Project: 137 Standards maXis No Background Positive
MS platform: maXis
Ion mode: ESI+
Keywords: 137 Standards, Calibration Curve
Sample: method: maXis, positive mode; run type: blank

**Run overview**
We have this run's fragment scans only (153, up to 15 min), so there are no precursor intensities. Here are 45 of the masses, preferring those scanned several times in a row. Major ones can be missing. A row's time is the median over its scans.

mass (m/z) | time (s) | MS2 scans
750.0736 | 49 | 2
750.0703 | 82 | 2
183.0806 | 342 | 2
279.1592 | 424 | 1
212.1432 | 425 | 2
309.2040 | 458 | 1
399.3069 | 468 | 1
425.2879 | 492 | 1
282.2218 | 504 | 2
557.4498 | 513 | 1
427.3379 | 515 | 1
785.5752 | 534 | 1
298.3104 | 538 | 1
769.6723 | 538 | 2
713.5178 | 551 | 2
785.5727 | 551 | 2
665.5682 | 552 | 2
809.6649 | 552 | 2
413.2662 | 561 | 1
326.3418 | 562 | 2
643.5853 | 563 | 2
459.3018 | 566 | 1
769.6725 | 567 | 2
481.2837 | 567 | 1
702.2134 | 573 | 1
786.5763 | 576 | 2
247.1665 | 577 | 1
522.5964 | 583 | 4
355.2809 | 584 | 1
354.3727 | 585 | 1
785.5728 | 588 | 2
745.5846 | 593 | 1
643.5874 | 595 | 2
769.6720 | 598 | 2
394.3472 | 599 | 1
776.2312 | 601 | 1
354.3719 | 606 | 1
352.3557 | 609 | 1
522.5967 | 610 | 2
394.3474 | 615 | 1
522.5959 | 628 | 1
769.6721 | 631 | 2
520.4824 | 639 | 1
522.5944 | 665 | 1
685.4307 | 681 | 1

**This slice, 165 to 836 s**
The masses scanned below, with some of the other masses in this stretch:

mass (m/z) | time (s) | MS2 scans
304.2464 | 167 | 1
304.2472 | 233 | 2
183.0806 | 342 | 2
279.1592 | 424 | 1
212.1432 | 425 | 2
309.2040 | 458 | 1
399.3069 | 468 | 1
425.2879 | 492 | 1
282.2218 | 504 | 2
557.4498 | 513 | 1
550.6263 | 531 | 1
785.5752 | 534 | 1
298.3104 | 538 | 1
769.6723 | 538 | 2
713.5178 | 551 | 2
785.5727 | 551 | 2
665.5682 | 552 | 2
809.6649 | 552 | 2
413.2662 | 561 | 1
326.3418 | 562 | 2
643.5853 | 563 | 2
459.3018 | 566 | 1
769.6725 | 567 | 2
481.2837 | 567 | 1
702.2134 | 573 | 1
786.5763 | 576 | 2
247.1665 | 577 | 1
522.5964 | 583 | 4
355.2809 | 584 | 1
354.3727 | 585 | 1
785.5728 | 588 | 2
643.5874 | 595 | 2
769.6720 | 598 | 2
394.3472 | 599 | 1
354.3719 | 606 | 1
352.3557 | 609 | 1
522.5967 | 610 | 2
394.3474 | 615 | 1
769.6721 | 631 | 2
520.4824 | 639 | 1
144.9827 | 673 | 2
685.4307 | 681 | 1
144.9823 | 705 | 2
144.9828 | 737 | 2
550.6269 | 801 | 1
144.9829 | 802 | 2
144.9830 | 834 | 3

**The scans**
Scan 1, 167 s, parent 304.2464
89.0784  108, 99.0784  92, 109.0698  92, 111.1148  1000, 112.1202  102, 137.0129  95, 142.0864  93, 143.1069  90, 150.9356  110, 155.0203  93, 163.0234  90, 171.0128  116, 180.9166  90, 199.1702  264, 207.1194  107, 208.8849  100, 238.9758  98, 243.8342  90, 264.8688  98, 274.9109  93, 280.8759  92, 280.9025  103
Ion formula probably C16H34NO4+. This scan alone may not settle the call. Much of the strong signal is not assigned to this ion.

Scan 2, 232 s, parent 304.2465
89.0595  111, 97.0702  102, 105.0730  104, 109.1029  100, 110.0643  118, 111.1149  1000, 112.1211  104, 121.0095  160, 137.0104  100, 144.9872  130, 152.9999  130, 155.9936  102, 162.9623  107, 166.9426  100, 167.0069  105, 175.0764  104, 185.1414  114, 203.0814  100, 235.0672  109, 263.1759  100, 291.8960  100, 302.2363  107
Ion formula probably C16H34NO4+. This scan alone may not settle the call. Much of the strong signal is not assigned to this ion.

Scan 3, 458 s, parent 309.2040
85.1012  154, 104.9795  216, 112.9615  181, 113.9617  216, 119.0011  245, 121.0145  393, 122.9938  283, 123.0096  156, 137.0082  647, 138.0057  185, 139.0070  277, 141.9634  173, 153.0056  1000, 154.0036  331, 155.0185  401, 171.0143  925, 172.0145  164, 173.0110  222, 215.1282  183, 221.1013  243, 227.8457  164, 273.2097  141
By mass alone: 85.1012 C6H13+. Formula: undetermined. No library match.

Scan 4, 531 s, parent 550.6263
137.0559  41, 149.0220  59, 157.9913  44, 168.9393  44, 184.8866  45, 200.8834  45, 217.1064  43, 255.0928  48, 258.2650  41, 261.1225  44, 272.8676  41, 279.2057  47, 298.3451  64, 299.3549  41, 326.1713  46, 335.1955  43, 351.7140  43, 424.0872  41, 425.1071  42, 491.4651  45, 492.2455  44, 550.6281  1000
Ion formula probably C38H80N+. This scan alone may not settle the call.

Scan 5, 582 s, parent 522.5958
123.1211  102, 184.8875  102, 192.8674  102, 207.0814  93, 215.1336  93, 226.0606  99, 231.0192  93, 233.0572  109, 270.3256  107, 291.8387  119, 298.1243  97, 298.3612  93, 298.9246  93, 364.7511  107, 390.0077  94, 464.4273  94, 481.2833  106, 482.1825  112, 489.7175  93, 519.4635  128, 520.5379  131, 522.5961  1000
Ion formula probably C36H76N+. Much of the strong signal is not assigned to this ion.

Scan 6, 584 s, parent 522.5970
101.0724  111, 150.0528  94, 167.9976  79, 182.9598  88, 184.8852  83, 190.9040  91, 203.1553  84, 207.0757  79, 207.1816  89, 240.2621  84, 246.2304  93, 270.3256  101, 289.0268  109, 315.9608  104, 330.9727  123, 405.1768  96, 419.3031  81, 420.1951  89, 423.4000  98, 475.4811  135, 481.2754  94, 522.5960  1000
Ion formula probably C36H76N+.

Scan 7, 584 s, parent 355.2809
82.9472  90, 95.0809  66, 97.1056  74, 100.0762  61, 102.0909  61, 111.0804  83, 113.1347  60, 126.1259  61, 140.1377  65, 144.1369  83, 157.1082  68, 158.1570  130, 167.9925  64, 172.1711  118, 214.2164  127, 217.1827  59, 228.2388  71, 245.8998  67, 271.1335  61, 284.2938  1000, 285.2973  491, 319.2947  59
By mass alone: 100.0762 C5H10NO+. Formula: undetermined. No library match.

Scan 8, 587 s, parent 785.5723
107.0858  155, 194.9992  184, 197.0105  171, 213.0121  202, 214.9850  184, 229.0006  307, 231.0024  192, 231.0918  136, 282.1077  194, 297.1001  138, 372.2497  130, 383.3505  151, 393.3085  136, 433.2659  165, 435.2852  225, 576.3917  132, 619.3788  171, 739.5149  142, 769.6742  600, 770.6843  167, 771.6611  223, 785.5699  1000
By mass alone: 107.0858 C8H11+. Formula: undetermined. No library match.

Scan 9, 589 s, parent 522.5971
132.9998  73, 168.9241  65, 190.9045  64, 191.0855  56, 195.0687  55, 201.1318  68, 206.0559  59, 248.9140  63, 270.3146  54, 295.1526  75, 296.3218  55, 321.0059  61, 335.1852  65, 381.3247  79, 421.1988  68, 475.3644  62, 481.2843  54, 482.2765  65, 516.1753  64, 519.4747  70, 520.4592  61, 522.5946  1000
Ion formula probably C36H76N+.

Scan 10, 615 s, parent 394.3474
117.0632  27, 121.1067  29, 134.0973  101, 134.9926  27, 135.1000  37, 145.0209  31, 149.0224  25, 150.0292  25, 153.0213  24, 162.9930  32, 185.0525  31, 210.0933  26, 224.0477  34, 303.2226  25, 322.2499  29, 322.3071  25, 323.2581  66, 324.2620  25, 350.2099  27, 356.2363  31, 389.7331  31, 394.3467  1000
Ion formula probably C28H44N+. The call may need more than this one scan.

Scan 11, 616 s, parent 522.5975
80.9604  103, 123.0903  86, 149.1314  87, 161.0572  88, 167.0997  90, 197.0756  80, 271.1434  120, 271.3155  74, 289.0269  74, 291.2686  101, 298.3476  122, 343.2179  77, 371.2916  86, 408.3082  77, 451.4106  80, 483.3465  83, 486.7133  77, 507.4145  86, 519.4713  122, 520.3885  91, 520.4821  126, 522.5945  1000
Ion formula probably C36H76N+.

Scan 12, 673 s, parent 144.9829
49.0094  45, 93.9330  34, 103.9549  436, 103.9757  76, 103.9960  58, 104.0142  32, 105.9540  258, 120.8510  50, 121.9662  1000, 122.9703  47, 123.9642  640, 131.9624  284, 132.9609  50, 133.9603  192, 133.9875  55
Reads as inorganic or metal-containing ion.

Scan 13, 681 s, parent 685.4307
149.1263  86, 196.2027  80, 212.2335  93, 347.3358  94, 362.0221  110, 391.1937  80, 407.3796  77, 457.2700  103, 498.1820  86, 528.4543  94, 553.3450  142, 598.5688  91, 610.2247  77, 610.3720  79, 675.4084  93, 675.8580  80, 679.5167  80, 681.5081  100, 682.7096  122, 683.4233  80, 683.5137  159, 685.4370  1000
Ion formula probably C42H63NaO4P+. This ion alone may not settle the call.

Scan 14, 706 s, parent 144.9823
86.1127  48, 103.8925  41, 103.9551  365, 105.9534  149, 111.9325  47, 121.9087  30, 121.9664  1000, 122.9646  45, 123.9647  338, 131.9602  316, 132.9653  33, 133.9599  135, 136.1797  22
Reads as inorganic or metal-containing ion.

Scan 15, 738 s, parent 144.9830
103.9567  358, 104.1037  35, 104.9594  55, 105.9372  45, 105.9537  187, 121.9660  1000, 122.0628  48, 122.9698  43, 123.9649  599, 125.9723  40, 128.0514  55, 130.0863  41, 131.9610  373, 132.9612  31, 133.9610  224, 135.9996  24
Reads as inorganic or metal-containing ion.

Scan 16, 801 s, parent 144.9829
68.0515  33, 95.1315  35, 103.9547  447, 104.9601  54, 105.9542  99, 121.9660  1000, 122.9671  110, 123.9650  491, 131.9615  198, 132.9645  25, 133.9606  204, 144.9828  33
Reads as inorganic or metal-containing ion.

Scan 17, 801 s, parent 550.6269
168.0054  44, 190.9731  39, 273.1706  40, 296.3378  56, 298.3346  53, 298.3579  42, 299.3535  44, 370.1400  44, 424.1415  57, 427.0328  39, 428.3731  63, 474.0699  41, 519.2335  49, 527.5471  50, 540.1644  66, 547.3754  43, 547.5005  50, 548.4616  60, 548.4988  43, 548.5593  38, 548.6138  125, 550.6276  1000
Ion formula probably C38H80N+.

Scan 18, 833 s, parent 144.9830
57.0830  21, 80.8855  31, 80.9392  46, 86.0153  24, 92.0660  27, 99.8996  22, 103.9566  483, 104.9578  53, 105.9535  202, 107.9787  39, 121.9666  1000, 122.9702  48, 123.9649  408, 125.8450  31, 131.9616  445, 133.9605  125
Reads as inorganic or metal-containing ion.

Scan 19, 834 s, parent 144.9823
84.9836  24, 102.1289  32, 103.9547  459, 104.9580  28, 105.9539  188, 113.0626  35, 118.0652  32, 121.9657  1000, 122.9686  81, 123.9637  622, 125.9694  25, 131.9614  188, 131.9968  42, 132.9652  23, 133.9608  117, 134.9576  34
Reads as inorganic or metal-containing ion.

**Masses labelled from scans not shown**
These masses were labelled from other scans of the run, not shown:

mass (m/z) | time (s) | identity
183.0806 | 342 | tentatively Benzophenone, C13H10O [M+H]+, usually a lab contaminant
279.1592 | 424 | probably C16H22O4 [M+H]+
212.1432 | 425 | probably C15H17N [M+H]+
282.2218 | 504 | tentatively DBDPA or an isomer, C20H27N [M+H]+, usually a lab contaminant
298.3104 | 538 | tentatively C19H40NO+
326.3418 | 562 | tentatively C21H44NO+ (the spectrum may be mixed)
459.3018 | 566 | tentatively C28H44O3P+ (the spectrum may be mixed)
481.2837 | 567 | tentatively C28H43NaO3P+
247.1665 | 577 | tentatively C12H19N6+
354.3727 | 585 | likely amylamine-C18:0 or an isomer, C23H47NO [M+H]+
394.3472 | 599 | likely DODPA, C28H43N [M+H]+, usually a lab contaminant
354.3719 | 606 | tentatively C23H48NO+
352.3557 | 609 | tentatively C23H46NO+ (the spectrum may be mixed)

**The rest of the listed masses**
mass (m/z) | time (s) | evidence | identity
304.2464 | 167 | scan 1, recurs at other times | tentatively C16H34NO4+ (the spectrum may be mixed) (perhaps background, or a peak's tail)
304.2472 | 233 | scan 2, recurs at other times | tentatively C16H34NO4+ (the spectrum may be mixed) (perhaps background, or a peak's tail)
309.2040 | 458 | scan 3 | unlabelled
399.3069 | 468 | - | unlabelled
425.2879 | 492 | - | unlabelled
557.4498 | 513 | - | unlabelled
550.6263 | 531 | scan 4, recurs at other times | tentatively C38H80N+ (perhaps background, or a peak's tail)
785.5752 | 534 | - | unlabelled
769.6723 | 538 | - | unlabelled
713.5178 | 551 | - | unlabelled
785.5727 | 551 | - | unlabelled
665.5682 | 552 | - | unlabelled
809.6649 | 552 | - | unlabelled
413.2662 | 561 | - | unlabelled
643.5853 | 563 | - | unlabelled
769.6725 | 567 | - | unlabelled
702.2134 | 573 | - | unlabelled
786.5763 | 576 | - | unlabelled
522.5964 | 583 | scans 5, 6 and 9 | tentatively C36H76N+ (the spectrum may be mixed)
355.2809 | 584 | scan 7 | unlabelled
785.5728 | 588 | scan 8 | unlabelled
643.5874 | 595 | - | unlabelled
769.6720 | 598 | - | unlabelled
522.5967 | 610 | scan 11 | tentatively C36H76N+
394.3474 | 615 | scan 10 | tentatively C28H44N+
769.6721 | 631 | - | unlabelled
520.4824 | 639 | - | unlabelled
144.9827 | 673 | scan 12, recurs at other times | probably an inorganic or metal-containing ion (perhaps background, or a peak's tail)
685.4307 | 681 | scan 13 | tentatively C42H63NaO4P+
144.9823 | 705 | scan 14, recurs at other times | probably an inorganic or metal-containing ion (perhaps background, or a peak's tail)
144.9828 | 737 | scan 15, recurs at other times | probably an inorganic or metal-containing ion (perhaps background, or a peak's tail)
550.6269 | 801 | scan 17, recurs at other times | tentatively C38H80N+ (perhaps background, or a peak's tail)
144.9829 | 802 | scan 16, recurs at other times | probably an inorganic or metal-containing ion (perhaps background, or a peak's tail)
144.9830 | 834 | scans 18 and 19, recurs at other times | probably an inorganic or metal-containing ion (perhaps background, or a peak's tail)